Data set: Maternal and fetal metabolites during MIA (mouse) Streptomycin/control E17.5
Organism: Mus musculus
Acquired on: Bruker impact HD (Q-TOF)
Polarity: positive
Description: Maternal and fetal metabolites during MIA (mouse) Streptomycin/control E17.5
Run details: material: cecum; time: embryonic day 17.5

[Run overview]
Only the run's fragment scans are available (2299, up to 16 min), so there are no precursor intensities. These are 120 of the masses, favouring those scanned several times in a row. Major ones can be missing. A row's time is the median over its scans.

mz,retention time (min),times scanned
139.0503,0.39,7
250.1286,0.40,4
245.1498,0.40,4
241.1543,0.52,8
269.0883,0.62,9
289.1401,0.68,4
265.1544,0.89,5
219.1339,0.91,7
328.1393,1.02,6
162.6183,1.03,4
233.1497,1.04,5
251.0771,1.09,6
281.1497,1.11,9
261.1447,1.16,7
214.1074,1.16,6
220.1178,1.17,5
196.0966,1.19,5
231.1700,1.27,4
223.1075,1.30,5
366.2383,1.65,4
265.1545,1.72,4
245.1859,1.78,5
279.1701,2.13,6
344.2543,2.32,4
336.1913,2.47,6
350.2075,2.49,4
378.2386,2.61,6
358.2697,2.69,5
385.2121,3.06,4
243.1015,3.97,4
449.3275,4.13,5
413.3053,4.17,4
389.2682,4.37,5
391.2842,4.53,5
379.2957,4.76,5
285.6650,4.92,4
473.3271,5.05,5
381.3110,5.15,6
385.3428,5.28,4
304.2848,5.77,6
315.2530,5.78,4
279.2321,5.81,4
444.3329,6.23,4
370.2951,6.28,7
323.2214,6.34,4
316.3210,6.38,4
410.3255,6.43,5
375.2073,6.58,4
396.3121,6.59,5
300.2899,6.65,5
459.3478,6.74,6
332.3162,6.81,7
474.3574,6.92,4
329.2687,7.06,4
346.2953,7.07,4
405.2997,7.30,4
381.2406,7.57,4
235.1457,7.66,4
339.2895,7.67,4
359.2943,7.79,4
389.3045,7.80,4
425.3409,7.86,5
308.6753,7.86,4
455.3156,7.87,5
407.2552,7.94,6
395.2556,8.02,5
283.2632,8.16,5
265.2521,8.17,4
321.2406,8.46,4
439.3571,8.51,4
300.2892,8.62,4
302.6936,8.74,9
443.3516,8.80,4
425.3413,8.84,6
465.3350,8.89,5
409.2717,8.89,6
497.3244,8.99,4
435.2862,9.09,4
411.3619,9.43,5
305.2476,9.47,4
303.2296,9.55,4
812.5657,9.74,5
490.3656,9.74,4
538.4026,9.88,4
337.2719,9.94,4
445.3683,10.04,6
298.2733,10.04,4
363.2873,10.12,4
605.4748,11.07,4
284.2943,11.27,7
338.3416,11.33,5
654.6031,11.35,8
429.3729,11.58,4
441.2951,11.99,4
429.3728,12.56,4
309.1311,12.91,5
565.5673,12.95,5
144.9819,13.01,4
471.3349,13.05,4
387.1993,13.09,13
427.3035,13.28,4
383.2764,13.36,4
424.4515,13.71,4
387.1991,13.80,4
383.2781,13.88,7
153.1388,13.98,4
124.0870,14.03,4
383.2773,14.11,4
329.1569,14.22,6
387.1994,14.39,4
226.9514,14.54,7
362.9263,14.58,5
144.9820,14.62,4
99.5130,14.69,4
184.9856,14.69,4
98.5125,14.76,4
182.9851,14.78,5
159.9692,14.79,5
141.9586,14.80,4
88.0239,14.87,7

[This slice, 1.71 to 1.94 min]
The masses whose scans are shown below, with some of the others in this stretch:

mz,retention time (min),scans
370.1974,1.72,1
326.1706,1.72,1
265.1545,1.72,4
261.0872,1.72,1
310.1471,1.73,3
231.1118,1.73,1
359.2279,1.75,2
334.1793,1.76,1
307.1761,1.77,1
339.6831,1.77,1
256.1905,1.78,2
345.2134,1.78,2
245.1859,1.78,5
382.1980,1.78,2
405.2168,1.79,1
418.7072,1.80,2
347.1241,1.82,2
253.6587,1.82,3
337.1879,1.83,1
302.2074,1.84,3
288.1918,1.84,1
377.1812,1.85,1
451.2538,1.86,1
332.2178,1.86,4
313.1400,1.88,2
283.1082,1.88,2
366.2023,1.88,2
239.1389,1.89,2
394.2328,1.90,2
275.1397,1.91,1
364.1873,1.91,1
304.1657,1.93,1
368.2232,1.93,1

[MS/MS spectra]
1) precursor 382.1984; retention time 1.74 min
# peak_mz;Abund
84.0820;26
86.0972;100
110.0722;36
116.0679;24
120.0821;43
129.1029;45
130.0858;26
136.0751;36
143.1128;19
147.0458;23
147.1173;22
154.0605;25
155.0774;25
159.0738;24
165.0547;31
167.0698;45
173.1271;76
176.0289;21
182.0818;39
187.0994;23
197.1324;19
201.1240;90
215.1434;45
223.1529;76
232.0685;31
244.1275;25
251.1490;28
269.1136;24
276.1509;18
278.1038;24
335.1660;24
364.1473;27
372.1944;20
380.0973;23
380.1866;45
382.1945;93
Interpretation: Likely formula C18H27N3O6 ([M+H]+, ion C18H28N3O6+). This scan alone may not settle the call. (p = 0.71).
Chance of each structure for C18H27N3O6 [M+H]+: Ser-Ile-Tyr, CCC(C)C(NC(=O)C(N)CO)C(=O)NC(Cc1ccc(O)cc1)C(=O)O, p=8% | Ser-Leu-Tyr, CC(C)CC(NC(=O)C(N)CO)C(=O)NC(Cc1ccc(O)cc1)C(=O)O, p=8% | Thr-Val-Tyr, CC(C)C(NC(=O)C(N)C(C)O)C(=O)NC(Cc1ccc(O)cc1)C(=O)O, p=6% | CC(C)CC(NC(=O)C(O)CN)C(=O)NC(Cc1ccc(O)cc1)C(=O)O, p=5% | Leu-Ser-Tyr, CC(C)CC(N)C(=O)NC(CO)C(=O)NC(Cc1ccc(O)cc1)C(=O)O, p=3% | not listed, p=70%

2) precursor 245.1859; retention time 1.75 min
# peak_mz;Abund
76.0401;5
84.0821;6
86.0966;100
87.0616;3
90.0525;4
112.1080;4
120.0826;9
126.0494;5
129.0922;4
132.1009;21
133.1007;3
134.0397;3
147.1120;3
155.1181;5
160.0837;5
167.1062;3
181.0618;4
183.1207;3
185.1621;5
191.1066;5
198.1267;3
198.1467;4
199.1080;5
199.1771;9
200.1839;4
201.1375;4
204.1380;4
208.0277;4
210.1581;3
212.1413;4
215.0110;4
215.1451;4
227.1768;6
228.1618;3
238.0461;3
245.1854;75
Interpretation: Likely formula C12H24N2O3 ([M+H]+, ion C12H25N2O3+). (p = 0.90). Likely class: Carboxylic acids and derivatives.
Chance of each structure for C12H24N2O3 [M+H]+: Leucylleucine, CC(C)CC(N)C(=O)NC(CC(C)C)C(=O)O, p=7% | H-Leu-Ile-OH, CCC(C)C(NC(=O)C(N)CC(C)C)C(=O)O, p=5% | not listed, p=88%

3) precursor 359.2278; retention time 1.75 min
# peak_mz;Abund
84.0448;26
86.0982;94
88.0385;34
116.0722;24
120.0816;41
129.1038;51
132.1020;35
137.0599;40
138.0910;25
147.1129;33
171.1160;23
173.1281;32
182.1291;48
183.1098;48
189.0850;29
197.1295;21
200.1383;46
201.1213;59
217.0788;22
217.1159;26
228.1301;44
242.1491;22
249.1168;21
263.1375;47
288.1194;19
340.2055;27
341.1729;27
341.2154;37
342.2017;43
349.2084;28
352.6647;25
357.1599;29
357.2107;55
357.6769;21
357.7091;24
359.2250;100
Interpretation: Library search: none. No confident formula. Neutral losses: NH3 to 342.2017, H2O to 341.2154. By mass alone: 120.0816 C8H10N+, 88.0385 C3H6NO2+, 84.0448 C4H6NO+. Possible markers: 120.0816 (phenylalanine immonium), 84.0448 (glutamate or glutamine fragment).

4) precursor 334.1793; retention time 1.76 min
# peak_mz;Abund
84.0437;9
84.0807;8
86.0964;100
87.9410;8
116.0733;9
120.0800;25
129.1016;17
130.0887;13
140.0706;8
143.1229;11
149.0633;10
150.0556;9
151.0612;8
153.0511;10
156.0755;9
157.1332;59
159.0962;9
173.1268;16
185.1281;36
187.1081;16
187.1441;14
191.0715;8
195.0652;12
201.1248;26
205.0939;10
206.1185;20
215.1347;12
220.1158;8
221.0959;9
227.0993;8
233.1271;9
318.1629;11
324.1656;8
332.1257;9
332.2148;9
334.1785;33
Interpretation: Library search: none. No confident formula. By mass alone: 86.0964 C5H12N+, 84.0807 C5H10N+. Possible markers: 86.0964 (leucine or isoleucine immonium).

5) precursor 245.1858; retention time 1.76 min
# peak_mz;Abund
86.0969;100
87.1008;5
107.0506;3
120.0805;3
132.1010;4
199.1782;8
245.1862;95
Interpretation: Likely formula C12H24N2O3 ([M+H]+, ion C12H25N2O3+). (p = 0.88). Likely class: Carboxylic acids and derivatives. This scan alone may not settle the call.
Chance of each structure for C12H24N2O3 [M+H]+: Leucylleucine, CC(C)CC(N)C(=O)NC(CC(C)C)C(=O)O, p=9% | H-Leu-Ile-OH, CCC(C)C(NC(=O)C(N)CC(C)C)C(=O)O, p=6% | H-Ile-Leu-OH, CCC(C)C(N)C(=O)NC(CC(C)C)C(=O)O, p=4% | Isoleucylisoleucine, CCC(C)C(N)C(=O)NC(C(=O)O)C(C)CC, p=3% | not listed, p=78%

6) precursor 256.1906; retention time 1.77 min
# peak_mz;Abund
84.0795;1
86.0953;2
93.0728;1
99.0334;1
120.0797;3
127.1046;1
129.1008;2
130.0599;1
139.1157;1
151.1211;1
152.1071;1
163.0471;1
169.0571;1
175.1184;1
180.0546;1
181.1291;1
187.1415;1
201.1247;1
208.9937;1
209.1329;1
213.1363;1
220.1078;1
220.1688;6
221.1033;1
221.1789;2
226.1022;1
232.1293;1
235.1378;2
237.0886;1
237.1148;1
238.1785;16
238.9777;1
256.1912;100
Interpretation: Assigned product ions: 238.1785 C14H24NO2+, 220.1688 C14H22NO+, 120.0797 C8H10N+, 86.0953 C5H12N+. Likely formula C14H25NO3 ([M+H]+, ion C14H26NO3+). (p = 0.79)

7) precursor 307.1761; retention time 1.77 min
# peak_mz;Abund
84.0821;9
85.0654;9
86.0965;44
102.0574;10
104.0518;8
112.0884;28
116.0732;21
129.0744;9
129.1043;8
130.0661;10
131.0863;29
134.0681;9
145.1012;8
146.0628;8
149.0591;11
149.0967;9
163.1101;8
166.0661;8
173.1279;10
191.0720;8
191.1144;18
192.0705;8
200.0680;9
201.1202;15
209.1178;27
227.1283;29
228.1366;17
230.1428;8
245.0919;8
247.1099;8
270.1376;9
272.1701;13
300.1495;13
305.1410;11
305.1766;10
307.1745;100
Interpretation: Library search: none. No confident formula. By mass alone: 145.1012 C11H13+, 130.0661 C9H8N+, 86.0965 C5H12N+, 84.0821 C5H10N+. Possible markers: 130.0661 (indole methylene), 86.0965 (leucine or isoleucine immonium), 84.0821 (lysine or pipecolate immonium).

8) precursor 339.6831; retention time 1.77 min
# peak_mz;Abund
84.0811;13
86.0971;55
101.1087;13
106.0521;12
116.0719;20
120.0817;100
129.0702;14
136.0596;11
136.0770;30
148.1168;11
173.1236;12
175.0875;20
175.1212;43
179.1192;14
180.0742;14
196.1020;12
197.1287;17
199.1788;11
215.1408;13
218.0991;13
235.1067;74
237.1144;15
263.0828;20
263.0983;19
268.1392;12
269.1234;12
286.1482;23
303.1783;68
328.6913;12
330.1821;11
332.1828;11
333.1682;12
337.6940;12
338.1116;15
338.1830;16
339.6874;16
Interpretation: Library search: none. No confident formula. By mass alone: 136.0770 C8H10NO+, 129.0702 C10H9+, 120.0817 C8H10N+, 116.0719 C5H10NO2+, 86.0971 C5H12N+. Possible markers: 136.0770 (tyrosine immonium), 120.0817 (phenylalanine immonium), 86.0971 (leucine or isoleucine immonium).

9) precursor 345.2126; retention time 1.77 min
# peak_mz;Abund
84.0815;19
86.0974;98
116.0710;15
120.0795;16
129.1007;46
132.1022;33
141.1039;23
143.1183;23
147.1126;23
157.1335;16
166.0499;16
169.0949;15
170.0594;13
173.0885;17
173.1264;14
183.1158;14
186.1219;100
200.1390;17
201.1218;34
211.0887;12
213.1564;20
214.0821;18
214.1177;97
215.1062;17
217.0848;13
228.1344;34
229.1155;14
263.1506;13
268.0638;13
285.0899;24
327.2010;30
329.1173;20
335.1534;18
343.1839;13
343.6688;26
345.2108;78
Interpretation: Assigned product ions: 214.1177 C9H16N3O3+, 201.1218 C9H17N2O3+, 86.0974 C5H12N+. Ion formula probably C15H29N4O5+. (p = 0.58)

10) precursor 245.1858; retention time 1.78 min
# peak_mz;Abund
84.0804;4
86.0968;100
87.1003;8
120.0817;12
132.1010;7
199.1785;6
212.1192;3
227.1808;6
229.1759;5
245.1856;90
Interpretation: Likely formula C12H24N2O3 ([M+H]+, ion C12H25N2O3+). (p = 0.88). Likely class: Carboxylic acids and derivatives. This scan alone may not settle the call.
Chance of each structure for C12H24N2O3 [M+H]+: Leucylleucine, CC(C)CC(N)C(=O)NC(CC(C)C)C(=O)O, p=9% | H-Leu-Ile-OH, CCC(C)C(NC(=O)C(N)CC(C)C)C(=O)O, p=6% | H-Ile-Leu-OH, CCC(C)C(N)C(=O)NC(CC(C)C)C(=O)O, p=4% | Isoleucylisoleucine, CCC(C)C(N)C(=O)NC(C(=O)O)C(C)CC, p=3% | not listed, p=78%

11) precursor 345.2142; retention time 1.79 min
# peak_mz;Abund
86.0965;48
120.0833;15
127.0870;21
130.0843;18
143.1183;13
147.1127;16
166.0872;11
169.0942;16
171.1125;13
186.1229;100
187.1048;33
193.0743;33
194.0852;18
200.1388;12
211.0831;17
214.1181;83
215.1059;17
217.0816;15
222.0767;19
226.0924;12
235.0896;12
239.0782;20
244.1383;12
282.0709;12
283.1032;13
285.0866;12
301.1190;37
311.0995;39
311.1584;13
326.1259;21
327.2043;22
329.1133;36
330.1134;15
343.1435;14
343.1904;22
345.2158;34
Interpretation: Ion formula probably C15H29N4O5+. The call may need more than this one scan.

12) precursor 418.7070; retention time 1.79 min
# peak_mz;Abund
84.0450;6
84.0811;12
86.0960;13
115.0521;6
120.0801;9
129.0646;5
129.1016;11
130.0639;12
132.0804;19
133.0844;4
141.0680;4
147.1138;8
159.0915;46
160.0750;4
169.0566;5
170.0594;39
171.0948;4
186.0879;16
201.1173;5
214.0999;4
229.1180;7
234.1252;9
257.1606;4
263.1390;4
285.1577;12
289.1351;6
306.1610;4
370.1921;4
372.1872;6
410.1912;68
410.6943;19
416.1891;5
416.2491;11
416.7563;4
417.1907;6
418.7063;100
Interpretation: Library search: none. No confident formula. By mass alone: 159.0915 C10H11N2+, 86.0960 C5H12N+, 84.0811 C5H10N+, 84.0450 C4H6NO+. Possible markers: 159.0915 (tryptophan immonium), 86.0960 (leucine or isoleucine immonium), 84.0811 (lysine or pipecolate immonium).

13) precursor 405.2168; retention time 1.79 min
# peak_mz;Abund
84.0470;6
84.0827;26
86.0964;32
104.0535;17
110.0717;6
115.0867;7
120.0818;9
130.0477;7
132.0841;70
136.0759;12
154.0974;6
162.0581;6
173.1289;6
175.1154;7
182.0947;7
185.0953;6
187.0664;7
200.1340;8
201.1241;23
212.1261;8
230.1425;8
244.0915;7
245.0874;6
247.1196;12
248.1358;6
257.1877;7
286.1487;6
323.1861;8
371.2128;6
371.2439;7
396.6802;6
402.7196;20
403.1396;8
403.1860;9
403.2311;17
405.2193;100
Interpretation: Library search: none. No confident formula. By mass alone: 120.0818 C8H10N+, 115.0867 C5H11N2O+, 86.0964 C5H12N+. Possible markers: 86.0964 (leucine or isoleucine immonium).

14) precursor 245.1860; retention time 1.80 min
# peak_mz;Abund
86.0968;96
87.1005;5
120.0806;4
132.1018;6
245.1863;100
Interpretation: Assigned product ions: 132.1018 C6H14NO2+, 120.0806 C8H10N+, 86.0968 C5H12N+. Likely H-Ile-Leu-OH, CCC(C)C(N)C(=O)NC(CC(C)C)C(=O)O or a close isomer (C12H24N2O3, [M+H]+). (p = 0.79) Likely class: Carboxylic acids and derivatives.

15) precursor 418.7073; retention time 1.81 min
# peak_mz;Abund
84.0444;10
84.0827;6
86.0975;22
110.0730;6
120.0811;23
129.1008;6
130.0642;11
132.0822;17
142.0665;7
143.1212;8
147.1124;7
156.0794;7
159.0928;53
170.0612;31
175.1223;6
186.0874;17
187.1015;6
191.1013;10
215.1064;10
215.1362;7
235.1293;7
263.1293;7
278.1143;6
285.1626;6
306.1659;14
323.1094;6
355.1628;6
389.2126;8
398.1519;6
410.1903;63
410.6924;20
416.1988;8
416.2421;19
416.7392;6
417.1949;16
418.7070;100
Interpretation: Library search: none. No confident formula. By mass alone: 142.0665 C10H8N+, 132.0822 C9H10N+, 120.0811 C8H10N+, 86.0975 C5H12N+, 84.0444 C4H6NO+. Possible markers: 120.0811 (phenylalanine immonium), 86.0975 (leucine or isoleucine immonium), 84.0444 (glutamate or glutamine fragment).

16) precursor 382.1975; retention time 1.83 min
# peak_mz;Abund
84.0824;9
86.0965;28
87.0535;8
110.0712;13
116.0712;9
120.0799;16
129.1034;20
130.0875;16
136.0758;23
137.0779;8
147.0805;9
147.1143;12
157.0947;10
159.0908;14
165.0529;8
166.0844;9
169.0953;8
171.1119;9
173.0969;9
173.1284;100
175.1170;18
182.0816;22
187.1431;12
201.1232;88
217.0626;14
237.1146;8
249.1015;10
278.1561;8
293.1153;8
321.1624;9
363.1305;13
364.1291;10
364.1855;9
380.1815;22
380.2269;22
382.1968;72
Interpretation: Peaks explained: 201.1232 C9H17N2O3+, 173.1284 C8H17N2O2+. Likely formula C18H27N3O6 ([M+H]+, ion C18H28N3O6+). (p = 0.79).
Chance of each structure for C18H27N3O6 [M+H]+: Ser-Ile-Tyr, CCC(C)C(NC(=O)C(N)CO)C(=O)NC(Cc1ccc(O)cc1)C(=O)O, p=12% | Ser-Leu-Tyr, CC(C)CC(NC(=O)C(N)CO)C(=O)NC(Cc1ccc(O)cc1)C(=O)O, p=11% | Thr-Val-Tyr, CC(C)C(NC(=O)C(N)C(C)O)C(=O)NC(Cc1ccc(O)cc1)C(=O)O, p=8% | CC(C)CC(NC(=O)C(O)CN)C(=O)NC(Cc1ccc(O)cc1)C(=O)O, p=7% | Leu-Ser-Tyr, CC(C)CC(N)C(=O)NC(CO)C(=O)NC(Cc1ccc(O)cc1)C(=O)O, p=5% | not listed, p=57%

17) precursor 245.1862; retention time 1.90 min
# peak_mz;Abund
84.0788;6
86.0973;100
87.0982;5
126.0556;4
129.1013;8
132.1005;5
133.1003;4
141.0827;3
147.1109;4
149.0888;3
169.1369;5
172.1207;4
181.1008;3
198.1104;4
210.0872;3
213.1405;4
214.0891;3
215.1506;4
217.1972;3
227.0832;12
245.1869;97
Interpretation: Likely formula C12H24N2O3 ([M+H]+, ion C12H25N2O3+). (p = 0.89). Likely class: Carboxylic acids and derivatives. This scan alone may not settle the call.
Chance of each structure for C12H24N2O3 [M+H]+: Leucylleucine, CC(C)CC(N)C(=O)NC(CC(C)C)C(=O)O, p=9% | H-Leu-Ile-OH, CCC(C)C(NC(=O)C(N)CC(C)C)C(=O)O, p=6% | H-Ile-Leu-OH, CCC(C)C(N)C(=O)NC(CC(C)C)C(=O)O, p=4% | Isoleucylisoleucine, CCC(C)C(N)C(=O)NC(C(=O)O)C(C)CC, p=3% | not listed, p=78%

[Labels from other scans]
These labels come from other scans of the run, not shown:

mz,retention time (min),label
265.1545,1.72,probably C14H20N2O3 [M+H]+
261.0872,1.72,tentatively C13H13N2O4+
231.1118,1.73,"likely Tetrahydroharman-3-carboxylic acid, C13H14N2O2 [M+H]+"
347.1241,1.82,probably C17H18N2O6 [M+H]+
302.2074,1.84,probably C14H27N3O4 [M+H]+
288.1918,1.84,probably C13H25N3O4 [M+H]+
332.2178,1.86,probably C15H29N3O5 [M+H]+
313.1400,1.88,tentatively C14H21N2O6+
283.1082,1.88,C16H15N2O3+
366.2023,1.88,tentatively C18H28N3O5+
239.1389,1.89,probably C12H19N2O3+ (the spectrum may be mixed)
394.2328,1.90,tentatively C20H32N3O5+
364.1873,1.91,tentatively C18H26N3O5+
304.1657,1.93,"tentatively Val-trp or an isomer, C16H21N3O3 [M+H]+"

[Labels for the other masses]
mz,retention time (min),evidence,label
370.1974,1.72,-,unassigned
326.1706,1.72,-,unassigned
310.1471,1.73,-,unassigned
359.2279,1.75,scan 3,unassigned
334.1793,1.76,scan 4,unassigned
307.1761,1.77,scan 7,unassigned
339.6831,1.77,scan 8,unassigned
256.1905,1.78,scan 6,probably C14H25NO3 [M+H]+
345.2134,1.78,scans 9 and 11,tentatively C15H29N4O5+
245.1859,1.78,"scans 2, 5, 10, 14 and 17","likely H-Ile-Leu-OH or an isomer, C12H24N2O3 [M+H]+"
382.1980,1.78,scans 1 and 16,probably C18H27N3O6 [M+H]+
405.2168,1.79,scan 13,unassigned
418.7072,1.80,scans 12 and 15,unassigned
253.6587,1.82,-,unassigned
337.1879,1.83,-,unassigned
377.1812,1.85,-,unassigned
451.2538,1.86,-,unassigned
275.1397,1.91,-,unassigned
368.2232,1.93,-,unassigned